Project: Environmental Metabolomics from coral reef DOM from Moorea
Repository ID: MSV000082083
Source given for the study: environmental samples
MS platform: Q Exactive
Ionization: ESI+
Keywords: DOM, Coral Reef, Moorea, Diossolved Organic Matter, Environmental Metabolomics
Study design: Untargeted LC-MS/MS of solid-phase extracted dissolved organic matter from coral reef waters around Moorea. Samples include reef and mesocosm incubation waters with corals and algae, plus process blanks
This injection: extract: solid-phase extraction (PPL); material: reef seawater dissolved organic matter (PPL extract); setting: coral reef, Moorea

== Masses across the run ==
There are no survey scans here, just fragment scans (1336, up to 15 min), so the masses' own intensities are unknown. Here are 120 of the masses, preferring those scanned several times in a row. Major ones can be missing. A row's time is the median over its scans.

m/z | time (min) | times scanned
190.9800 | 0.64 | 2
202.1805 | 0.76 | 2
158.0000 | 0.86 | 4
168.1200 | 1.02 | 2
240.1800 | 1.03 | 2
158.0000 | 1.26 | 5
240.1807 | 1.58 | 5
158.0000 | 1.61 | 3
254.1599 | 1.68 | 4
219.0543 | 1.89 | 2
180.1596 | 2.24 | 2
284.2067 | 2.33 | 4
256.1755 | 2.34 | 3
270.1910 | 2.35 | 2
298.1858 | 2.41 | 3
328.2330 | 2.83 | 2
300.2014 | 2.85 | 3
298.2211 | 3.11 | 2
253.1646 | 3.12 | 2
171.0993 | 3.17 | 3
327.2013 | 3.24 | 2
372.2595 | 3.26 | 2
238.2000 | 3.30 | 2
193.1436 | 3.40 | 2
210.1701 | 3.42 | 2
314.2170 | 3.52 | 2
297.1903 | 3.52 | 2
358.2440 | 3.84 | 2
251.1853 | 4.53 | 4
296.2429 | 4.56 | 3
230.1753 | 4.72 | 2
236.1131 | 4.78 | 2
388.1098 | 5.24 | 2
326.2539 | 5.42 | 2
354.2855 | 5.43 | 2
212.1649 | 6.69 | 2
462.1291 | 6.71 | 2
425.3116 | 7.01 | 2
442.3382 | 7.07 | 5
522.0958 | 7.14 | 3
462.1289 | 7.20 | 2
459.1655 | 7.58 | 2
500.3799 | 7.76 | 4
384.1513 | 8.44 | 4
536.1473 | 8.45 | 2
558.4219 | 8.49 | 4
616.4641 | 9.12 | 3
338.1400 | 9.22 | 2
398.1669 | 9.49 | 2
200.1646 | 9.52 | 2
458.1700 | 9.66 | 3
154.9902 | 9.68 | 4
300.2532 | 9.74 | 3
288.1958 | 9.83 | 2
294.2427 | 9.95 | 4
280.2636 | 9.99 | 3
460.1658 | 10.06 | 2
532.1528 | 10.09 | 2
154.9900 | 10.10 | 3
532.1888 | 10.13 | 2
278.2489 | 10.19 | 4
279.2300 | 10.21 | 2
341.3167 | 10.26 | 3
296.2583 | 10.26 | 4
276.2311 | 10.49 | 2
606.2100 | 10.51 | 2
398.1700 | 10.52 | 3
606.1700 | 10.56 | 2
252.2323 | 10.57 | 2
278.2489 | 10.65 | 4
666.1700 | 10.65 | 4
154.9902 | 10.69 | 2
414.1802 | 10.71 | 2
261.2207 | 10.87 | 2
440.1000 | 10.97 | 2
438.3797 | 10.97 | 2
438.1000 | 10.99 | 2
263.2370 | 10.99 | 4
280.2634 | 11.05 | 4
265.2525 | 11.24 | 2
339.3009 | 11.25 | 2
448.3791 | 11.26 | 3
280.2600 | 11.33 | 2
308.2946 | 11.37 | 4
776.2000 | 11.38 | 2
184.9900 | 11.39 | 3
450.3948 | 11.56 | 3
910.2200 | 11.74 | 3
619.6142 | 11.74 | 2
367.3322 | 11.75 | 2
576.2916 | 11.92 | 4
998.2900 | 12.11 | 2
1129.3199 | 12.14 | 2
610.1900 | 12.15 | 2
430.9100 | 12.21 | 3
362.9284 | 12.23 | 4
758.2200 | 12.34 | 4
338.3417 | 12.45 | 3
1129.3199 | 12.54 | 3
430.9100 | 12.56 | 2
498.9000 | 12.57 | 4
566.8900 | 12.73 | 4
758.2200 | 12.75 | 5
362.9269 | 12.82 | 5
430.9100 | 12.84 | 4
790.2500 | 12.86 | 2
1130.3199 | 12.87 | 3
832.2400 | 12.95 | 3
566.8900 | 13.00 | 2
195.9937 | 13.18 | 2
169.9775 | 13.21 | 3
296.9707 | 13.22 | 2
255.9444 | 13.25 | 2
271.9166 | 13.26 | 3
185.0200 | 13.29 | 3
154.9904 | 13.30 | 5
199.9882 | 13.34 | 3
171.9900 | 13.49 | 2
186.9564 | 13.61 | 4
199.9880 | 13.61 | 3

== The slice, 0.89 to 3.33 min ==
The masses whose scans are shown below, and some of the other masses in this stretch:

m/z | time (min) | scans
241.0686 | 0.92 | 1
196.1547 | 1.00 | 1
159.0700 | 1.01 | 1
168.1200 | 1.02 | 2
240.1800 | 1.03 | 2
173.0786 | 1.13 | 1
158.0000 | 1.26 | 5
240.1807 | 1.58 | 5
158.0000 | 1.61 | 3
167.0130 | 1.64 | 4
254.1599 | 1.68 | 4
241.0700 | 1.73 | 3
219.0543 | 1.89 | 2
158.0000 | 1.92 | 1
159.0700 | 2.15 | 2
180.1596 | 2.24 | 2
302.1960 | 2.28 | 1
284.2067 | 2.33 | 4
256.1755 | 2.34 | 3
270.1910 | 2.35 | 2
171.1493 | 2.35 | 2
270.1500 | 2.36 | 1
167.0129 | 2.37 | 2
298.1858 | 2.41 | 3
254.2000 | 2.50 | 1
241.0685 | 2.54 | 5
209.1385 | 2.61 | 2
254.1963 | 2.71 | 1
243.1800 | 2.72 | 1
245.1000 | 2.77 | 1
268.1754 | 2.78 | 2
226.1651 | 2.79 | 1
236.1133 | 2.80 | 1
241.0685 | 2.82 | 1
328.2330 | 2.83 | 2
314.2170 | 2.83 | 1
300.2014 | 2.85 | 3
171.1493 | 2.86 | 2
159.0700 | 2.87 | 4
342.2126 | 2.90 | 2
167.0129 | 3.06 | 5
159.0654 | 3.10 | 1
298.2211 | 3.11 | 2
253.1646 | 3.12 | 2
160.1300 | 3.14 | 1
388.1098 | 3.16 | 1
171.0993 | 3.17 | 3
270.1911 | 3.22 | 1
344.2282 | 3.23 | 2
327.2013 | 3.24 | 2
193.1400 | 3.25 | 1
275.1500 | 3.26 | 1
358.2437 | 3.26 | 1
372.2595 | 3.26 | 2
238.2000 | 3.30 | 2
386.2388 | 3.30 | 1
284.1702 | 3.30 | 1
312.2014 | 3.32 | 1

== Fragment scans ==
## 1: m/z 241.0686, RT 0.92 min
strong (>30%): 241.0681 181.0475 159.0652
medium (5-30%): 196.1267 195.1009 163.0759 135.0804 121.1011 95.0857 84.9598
C9H14NaO6+; most likely C9H14O6 as [M+Na]+. No structure assigned.
Assigned peaks:
- 95.0857 = C7H11+
- 159.0652 = C7H11O4+
- 181.0475 = C7H10NaO4+
- 241.0681 = precursor

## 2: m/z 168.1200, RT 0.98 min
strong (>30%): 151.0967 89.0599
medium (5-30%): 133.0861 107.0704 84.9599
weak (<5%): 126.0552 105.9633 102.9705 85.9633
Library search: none. Formula: undetermined.

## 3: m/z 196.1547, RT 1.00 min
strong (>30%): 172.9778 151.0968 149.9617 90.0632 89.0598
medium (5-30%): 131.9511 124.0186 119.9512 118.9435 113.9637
Tentative composition C8H22NO4+. A better scan would help confirm this.

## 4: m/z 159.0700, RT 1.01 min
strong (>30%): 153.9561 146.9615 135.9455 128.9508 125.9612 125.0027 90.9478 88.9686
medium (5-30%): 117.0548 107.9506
Likely inorganic or metal-containing ion. A better scan would help confirm this.

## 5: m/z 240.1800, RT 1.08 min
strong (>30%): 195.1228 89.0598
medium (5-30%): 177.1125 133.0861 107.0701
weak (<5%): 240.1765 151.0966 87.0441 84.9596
[M+NH4]+ of C10H22O5, probably 3,6,9,12-Tetraoxatetradecan-1-ol, CCOCCOCCOCCOCCO. Likely class: Organooxygen compounds.
Chance of each structure for C10H22O5 [M+NH4]+:
- 3,6,9,12-Tetraoxatetradecan-1-ol, CCOCCOCCOCCOCCO: 0.72
- none of these: 0.28
Assigned peaks:
- 89.0598 = C4H9O2+
- 107.0701 = C4H11O3+ (*OCCOCCO)
- 177.1125 = C8H17O4+
- 195.1228 = C8H19O5+

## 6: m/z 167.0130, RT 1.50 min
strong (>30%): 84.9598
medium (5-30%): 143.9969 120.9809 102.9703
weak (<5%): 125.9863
Likely inorganic or metal-containing ion.

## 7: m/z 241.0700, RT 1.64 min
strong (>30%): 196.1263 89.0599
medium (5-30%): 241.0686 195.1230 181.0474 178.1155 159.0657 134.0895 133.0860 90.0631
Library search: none. Formula: undetermined. Low-mass fragments fit 133.0860 C6H13O3+, 89.0599 C4H9O2+. Often a marker: 133.0860 (polyethylene glycol unit), 89.0599 (polyethylene glycol unit); isomers are possible.

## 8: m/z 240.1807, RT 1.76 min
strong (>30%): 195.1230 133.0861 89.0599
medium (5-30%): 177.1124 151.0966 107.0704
[M+NH4]+ of C10H22O5, probably 3,6,9,12-Tetraoxatetradecan-1-ol, CCOCCOCCOCCOCCO. Likely class: Organooxygen compounds.
Chance of each structure for C10H22O5 [M+NH4]+:
- 3,6,9,12-Tetraoxatetradecan-1-ol, CCOCCOCCOCCOCCO: 0.73
- none of these: 0.27
Assigned peaks:
- 89.0599 = C4H9O2+
- 107.0704 = C4H11O3+ (*OCCOCCO)
- 151.0966 = C6H15O4+ (*OCCOCCOCCO)
- 177.1124 = C8H17O4+
- 195.1230 = C8H19O5+

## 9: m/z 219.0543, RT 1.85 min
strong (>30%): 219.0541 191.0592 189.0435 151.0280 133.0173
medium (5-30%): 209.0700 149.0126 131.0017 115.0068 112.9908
Reads as calcium adduct ion (CaC7H15O5+).

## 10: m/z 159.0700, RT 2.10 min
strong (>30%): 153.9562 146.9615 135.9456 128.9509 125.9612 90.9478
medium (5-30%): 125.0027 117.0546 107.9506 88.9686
Likely inorganic or metal-containing ion. A better scan would help confirm this.

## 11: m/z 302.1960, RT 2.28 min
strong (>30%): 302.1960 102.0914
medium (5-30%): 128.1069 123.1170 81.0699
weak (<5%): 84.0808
Tentatively CC1(C)CC(OC(=O)CCC(=O)O)CC(C)(C)N1CCO (C15H27NO5, [M+H]+).
Chance of each structure for C15H27NO5 [M+H]+:
- CC1(C)CC(OC(=O)CCC(=O)O)CC(C)(C)N1CCO: 0.51
- CC1(C)CC(O)CC(C)(C)N1CCOC(=O)CCC(=O)O: 0.05
- CCON1C(C)(C)CC(OC(=O)CCC(=O)O)CC1(C)C: 0.04
- CC(O)N1C(C)(C)CC(OC(=O)CCC(=O)O)CC1(C)C: 0.03
- none of these: 0.37
Assigned peaks:
- 81.0699 = C6H9+
- 84.0808 = C5H10N+
- 102.0914 = C5H12NO+
- 123.1170 = C9H15+
- 128.1069 = C7H14NO+
- 302.1960 = precursor

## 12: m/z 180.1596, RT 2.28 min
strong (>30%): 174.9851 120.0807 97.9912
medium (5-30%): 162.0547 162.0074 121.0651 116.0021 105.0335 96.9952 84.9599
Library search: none. Formula: undetermined.

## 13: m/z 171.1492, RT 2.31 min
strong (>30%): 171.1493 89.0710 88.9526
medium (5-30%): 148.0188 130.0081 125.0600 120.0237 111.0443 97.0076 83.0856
C9H19N2O+; most likely C9H18N2O as [M+H]+. No structure assigned.

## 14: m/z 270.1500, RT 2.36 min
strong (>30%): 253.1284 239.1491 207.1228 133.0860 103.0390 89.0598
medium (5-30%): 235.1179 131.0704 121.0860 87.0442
Tentative composition C17H20NO2+. The call may need more than this one scan. Much of the strong signal is not assigned to this ion.

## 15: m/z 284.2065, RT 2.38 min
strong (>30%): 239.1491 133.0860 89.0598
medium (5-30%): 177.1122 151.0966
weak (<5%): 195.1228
Tentatively 3,6,9,12,15-Pentaoxaheptadecan-1-ol, CCOCCOCCOCCOCCOCCO (C12H26O6, [M+NH4]+).
Chance of each structure for C12H26O6 [M+NH4]+:
- 3,6,9,12,15-Pentaoxaheptadecan-1-ol, CCOCCOCCOCCOCCOCCO: 0.55
- none of these: 0.45
Assigned peaks:
- 89.0598 = C4H9O2+
- 133.0860 = C6H13O3+
- 151.0966 = C6H15O4+
- 195.1228 = C8H19O5+
- 239.1491 = C10H23O6+

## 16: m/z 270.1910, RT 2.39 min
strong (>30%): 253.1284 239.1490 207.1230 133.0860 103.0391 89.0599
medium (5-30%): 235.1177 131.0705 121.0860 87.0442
Tentatively 2,5,8,11,14-Pentaoxahexadecan-16-ol, COCCOCCOCCOCCOCCO (C11H24O6, [M+NH4]+). A better scan would help confirm this.
Chance of each structure for C11H24O6 [M+NH4]+:
- 2,5,8,11,14-Pentaoxahexadecan-16-ol, COCCOCCOCCOCCOCCO: 0.56
- none of these: 0.44
Assigned peaks:
- 87.0442 = C4H7O2+
- 89.0599 = C4H9O2+
- 103.0391 = C4H7O3+
- 121.0860 = C5H13O3+
- 131.0705 = C6H11O3+
- 133.0860 = C6H13O3+
- 207.1230 = C9H19O5+
- 239.1490 = C10H23O6+

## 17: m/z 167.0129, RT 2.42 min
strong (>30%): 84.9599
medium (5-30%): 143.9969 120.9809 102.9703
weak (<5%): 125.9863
Likely inorganic or metal-containing ion.

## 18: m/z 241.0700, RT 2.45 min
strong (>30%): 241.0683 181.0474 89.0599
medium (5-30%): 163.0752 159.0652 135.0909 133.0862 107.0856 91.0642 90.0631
Tentatively triacetin, CC(=O)OCC(COC(C)=O)OC(C)=O or a related isomer (C9H14O6, [M+Na]+).
Chance of each structure for C9H14O6 [M+Na]+:
- triacetin, CC(=O)OCC(COC(C)=O)OC(C)=O: 0.41
- none of these: 0.59
Assigned peaks:
- 89.0599 = C4H9O2+
- 133.0862 = C6H13O3+
- 159.0652 = C7H11O4+
- 181.0474 = C7H10NaO4+
- 241.0683 = precursor

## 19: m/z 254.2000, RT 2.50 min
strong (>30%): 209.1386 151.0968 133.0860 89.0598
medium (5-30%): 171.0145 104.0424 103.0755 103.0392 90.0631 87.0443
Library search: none. Formula: undetermined.

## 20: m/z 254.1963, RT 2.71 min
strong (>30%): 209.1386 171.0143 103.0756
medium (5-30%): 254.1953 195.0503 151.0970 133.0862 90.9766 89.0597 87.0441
C11H28NO5+; most likely C11H24O5 as [M+NH4]+. No structure assigned. Likely class: Organooxygen compounds.
Chance of each structure for C11H24O5 [M+NH4]+:
- 1-[2-[2-(2-ethoxyethoxy)ethoxy]ethoxy]-2-methoxyethane, CCOCCOCCOCCOCCOC: 0.21
- none of these: 0.79
Assigned peaks:
- 87.0441 = C4H7O2+
- 89.0597 = C4H9O2+
- 103.0756 = C5H11O2+
- 133.0862 = C6H13O3+
- 151.0970 = C6H15O4+
- 209.1386 = C9H21O5+
- 254.1953 = precursor

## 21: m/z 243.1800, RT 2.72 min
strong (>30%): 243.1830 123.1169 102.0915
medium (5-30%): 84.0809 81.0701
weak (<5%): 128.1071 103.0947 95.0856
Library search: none. Formula: undetermined. Low-mass fragments fit 102.0915 C5H12NO+, 84.0809 C5H10N+.

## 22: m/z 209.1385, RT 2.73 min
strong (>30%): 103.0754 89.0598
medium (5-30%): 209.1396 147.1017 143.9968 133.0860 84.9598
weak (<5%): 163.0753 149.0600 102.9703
[M+H]+ of C9H20O5, probably COCCOCCOCCOCCO. Likely class: Organooxygen compounds.
Chance of each structure for C9H20O5 [M+H]+:
- COCCOCCOCCOCCO: 0.81
- none of these: 0.19
Assigned peaks:
- 89.0598 = C4H9O2+
- 103.0754 = C5H11O2+ (*CCOCCOC)
- 133.0860 = C6H13O3+
- 147.1017 = C7H15O3+ (*CCOCCOCCOC)
- 209.1396 = precursor

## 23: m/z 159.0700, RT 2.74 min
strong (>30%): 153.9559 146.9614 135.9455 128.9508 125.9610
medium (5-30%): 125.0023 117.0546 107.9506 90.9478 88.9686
Likely inorganic or metal-containing ion. A better scan would help confirm this.

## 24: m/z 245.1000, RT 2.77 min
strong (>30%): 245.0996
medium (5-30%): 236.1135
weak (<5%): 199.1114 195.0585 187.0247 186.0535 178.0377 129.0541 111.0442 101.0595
The ion is C9H18NaO6+. This ion alone may not settle the call.

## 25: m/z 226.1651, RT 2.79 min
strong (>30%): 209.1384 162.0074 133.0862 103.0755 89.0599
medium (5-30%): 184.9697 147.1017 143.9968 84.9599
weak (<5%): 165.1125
Tentatively COCCOCCOCCOCCO (C9H20O5, [M+NH4]+). Likely class: Organooxygen compounds.
Chance of each structure for C9H20O5 [M+NH4]+:
- COCCOCCOCCOCCO: 0.59
- none of these: 0.41
Assigned peaks:
- 89.0599 = C4H9O2+
- 103.0755 = C5H11O2+
- 133.0862 = C6H13O3+
- 147.1017 = C7H15O3+
- 209.1384 = C9H21O5+

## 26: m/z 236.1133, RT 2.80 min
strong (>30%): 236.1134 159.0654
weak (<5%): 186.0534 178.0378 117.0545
Tentatively triacetin, CC(=O)OCC(COC(C)=O)OC(C)=O or a related isomer (C9H14O6, [M+NH4]+).
Chance of each structure for C9H14O6 [M+NH4]+:
- triacetin, CC(=O)OCC(COC(C)=O)OC(C)=O: 0.49
- none of these: 0.51
Assigned peaks:
- 159.0654 = C7H11O4+
- 236.1134 = precursor

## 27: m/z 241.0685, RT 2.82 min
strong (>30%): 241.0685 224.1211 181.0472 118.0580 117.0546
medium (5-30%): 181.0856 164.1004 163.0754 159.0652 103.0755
The ion is C9H14NaO6+.
Assigned peaks:
- 103.0755 = C5H11O2+
- 117.0546 = C5H9O3+
- 159.0652 = C7H11O4+
- 181.0472 = C7H10NaO4+
- 241.0685 = precursor

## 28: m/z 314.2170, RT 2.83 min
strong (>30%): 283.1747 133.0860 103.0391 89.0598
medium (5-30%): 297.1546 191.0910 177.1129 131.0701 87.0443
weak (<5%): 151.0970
C13H32NO7+; most likely C13H28O7 as [M+NH4]+. No structure assigned.
Chance of each structure for C13H28O7 [M+NH4]+:
- hexaethylene glycol monomethyl ether, COCCOCCOCCOCCOCCOCCO: 0.46
- none of these: 0.54
Assigned peaks:
- 87.0443 = C4H7O2+
- 89.0598 = C4H9O2+
- 103.0391 = C4H7O3+
- 131.0701 = C6H11O3+
- 133.0860 = C6H13O3+
- 151.0970 = C6H15O4+
- 283.1747 = C12H27O7+

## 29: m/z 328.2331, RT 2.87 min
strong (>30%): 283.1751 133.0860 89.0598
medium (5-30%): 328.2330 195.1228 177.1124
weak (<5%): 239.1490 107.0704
Tentatively CCOCCOCCOCCOCCOCCOCCO (C14H30O7, [M+NH4]+). Likely class: Organooxygen compounds.
Chance of each structure for C14H30O7 [M+NH4]+:
- CCOCCOCCOCCOCCOCCOCCO: 0.63
- none of these: 0.37
Assigned peaks:
- 89.0598 = C4H9O2+
- 133.0860 = C6H13O3+
- 177.1124 = C8H17O4+
- 195.1228 = C8H19O5+
- 239.1490 = C10H23O6+
- 283.1751 = C12H27O7+
- 328.2330 = precursor

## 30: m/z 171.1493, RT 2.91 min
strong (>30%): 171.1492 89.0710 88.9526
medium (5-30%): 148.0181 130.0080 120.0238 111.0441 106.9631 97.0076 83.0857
C9H19N2O+; most likely C9H18N2O as [M+H]+. No structure assigned.

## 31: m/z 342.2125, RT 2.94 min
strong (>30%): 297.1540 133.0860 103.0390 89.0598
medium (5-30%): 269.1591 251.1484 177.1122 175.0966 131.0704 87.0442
Tentatively CCOC(=O)COCCOCCOCCOCCOCCO or a related isomer (C14H28O8, [M+NH4]+).
Chance of each structure for C14H28O8 [M+NH4]+:
- CCOC(=O)COCCOCCOCCOCCOCCO: 0.42
- none of these: 0.58
Assigned peaks:
- 87.0442 = C4H7O2+
- 89.0598 = C4H9O2+
- 103.0390 = C4H7O3+
- 131.0704 = C6H11O3+
- 133.0860 = C6H13O3+
- 175.0966 = C8H15O4+
- 177.1122 = C8H17O4+
- 251.1484 = C11H23O6+
- 269.1591 = C11H25O7+
- 297.1540 = C12H25O8+

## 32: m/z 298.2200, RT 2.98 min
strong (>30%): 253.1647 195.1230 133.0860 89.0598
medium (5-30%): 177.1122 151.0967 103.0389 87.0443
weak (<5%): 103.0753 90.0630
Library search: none. Formula: undetermined. Low-mass fragments fit 89.0598 C4H9O2+, 87.0443 C4H7O2+. Often a marker: 89.0598 (polyethylene glycol unit); isomers are possible.

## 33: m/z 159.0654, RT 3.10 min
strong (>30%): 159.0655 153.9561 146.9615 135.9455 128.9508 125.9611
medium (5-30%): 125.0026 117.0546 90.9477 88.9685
Likely inorganic or metal-containing ion.

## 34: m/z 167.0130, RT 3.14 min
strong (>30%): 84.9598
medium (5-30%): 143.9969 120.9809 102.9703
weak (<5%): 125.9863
Likely inorganic or metal-containing ion.

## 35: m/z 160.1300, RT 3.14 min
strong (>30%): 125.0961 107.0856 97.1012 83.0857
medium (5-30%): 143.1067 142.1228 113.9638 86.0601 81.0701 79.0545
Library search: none. Formula: undetermined. Low-mass fragments fit 86.0601 C4H8NO+.

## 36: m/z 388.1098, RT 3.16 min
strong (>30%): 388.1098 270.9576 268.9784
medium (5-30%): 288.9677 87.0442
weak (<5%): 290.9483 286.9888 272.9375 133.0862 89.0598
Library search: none. Formula: undetermined. Low-mass fragments fit 89.0598 C4H9O2+, 87.0442 C4H7O2+.

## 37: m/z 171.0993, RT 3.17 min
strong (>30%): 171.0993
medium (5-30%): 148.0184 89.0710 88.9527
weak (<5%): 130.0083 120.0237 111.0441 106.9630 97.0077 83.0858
The ion is C7H16NaO3+. This ion alone may not settle the call.

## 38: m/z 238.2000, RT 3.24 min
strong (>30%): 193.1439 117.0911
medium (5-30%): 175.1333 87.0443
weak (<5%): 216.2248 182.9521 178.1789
Tentative composition C11H28NO4+. Likely class: Organooxygen compounds.
Chance of each structure for C11H24O4 [M+NH4]+:
- 1-[1-(1-ethoxypropan-2-yloxy)propan-2-yloxy]propan-2-ol, CCOCC(C)OCC(C)OCC(C)O: 0.13
- 3-[3-(3-ethoxypropoxy)propoxy]propan-1-ol, CCOCCCOCCCOCCCO: 0.05
- none of these: 0.82
Assigned peaks:
- 87.0443 = C4H7O2+
- 117.0911 = C6H13O2+
- 175.1333 = C9H19O3+
- 193.1439 = C9H21O4+

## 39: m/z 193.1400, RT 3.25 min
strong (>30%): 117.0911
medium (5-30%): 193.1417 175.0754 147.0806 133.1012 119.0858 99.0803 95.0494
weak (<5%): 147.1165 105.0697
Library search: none. Formula: undetermined.

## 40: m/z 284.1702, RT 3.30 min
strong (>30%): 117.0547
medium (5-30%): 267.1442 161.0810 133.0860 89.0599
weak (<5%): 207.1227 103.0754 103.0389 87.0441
Tentatively COC(=O)COCCOCCOCCOCCO (C11H22O7, [M+NH4]+). Likely class: Carboxylic acids and derivatives.
Chance of each structure for C11H22O7 [M+NH4]+:
- COC(=O)COCCOCCOCCOCCO: 0.69
- none of these: 0.31
Assigned peaks:
- 89.0599 = C4H9O2+
- 117.0547 = C5H9O3+
- 133.0860 = C6H13O3+
- 267.1442 = C11H23O7+

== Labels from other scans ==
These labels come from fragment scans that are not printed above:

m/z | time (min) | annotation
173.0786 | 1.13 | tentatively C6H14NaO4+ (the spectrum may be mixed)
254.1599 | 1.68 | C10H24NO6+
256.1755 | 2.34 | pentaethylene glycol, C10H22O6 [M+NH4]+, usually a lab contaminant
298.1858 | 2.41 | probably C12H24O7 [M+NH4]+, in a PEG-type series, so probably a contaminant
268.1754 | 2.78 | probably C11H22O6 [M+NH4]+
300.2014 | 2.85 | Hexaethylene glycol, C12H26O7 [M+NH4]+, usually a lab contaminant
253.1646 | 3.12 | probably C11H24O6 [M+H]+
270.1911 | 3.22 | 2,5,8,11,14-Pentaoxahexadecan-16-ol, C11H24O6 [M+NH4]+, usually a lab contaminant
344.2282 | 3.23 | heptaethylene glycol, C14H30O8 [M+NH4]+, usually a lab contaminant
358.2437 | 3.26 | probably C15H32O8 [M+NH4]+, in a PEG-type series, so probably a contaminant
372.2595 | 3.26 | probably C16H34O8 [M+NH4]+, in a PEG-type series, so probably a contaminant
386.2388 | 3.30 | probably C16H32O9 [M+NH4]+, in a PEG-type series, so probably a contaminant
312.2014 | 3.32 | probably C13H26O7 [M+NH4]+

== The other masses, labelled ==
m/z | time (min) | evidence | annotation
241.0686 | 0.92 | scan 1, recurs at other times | probably C9H14O6 [M+Na]+ (perhaps background, or a peak's tail)
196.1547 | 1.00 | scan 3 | tentatively C8H22NO4+
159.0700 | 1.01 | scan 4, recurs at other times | probably an inorganic or metal-containing ion (perhaps background, or a peak's tail)
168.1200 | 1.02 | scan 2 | no label
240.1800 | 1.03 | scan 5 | likely 3,6,9,12-Tetraoxatetradecan-1-ol, C10H22O5 [M+NH4]+, usually a lab contaminant
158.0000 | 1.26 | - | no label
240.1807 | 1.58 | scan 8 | likely 3,6,9,12-Tetraoxatetradecan-1-ol, C10H22O5 [M+NH4]+, usually a lab contaminant
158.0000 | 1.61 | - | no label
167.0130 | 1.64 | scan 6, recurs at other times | probably an inorganic or metal-containing ion (perhaps background, or a peak's tail)
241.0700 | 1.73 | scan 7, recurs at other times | no label (perhaps background, or a peak's tail)
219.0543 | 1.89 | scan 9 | probably a calcium adduct ion
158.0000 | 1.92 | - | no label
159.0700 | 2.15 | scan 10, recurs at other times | probably an inorganic or metal-containing ion (perhaps background, or a peak's tail)
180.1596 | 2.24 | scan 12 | no label
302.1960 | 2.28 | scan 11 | tentatively CC1(C)CC(OC(=O)CCC(=O)O)CC(C)(C)N1CCO, C15H27NO5 [M+H]+, usually a lab contaminant
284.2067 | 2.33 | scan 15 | tentatively 3,6,9,12,15-Pentaoxaheptadecan-1-ol, C12H26O6 [M+NH4]+, usually a lab contaminant
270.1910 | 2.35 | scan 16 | tentatively 2,5,8,11,14-Pentaoxahexadecan-16-ol, C11H24O6 [M+NH4]+, usually a lab contaminant
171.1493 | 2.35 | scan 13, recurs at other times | probably C9H18N2O [M+H]+ (perhaps background, or a peak's tail)
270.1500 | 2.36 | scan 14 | tentatively C17H20NO2+ (the spectrum may be mixed)
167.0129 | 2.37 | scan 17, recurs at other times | probably an inorganic or metal-containing ion (perhaps background, or a peak's tail)
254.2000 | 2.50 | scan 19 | no label
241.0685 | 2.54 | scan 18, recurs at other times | tentatively triacetin or an isomer, C9H14O6 [M+Na]+ (perhaps background, or a peak's tail)
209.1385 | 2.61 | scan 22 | likely COCCOCCOCCOCCO, C9H20O5 [M+H]+, usually a lab contaminant
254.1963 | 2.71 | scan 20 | probably C11H24O5 [M+NH4]+
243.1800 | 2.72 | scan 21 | no label
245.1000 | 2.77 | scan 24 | probably C9H18NaO6+
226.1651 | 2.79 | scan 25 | tentatively COCCOCCOCCOCCO, C9H20O5 [M+NH4]+, usually a lab contaminant
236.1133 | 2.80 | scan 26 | tentatively triacetin or an isomer, C9H14O6 [M+NH4]+
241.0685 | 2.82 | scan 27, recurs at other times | C9H14NaO6+ (perhaps background, or a peak's tail)
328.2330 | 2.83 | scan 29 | tentatively CCOCCOCCOCCOCCOCCOCCO, C14H30O7 [M+NH4]+, usually a lab contaminant
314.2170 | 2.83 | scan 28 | probably C13H28O7 [M+NH4]+, in a PEG-type series, so probably a contaminant
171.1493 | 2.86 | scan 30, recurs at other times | probably C9H18N2O [M+H]+ (perhaps background, or a peak's tail)
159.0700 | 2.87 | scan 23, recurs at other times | probably an inorganic or metal-containing ion (perhaps background, or a peak's tail)
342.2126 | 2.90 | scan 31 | tentatively CCOC(=O)COCCOCCOCCOCCOCCO or an isomer, C14H28O8 [M+NH4]+, usually a lab contaminant
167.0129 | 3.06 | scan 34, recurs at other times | probably an inorganic or metal-containing ion (perhaps background, or a peak's tail)
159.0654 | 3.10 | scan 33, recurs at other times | probably an inorganic or metal-containing ion (perhaps background, or a peak's tail)
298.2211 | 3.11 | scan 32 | no label
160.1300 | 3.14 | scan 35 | no label
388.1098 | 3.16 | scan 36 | no label
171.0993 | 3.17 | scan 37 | probably C7H16NaO3+
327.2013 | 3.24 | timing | probably [M+H]+ of the molecule that gives 344.2282 (heptaethylene glycol), usually a lab contaminant
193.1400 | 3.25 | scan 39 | no label
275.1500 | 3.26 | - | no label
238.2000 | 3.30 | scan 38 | tentatively C11H28NO4+
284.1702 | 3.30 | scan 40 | tentatively COC(=O)COCCOCCOCCOCCO, C11H22O7 [M+NH4]+, usually a lab contaminant

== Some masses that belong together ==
- At 3.23 min, 2 masses probably come from one molecule, heptaethylene glycol (C14H30O8), usually a lab contaminant: 344.2282 [M+NH4]+ and 327.2013 [M+H]+.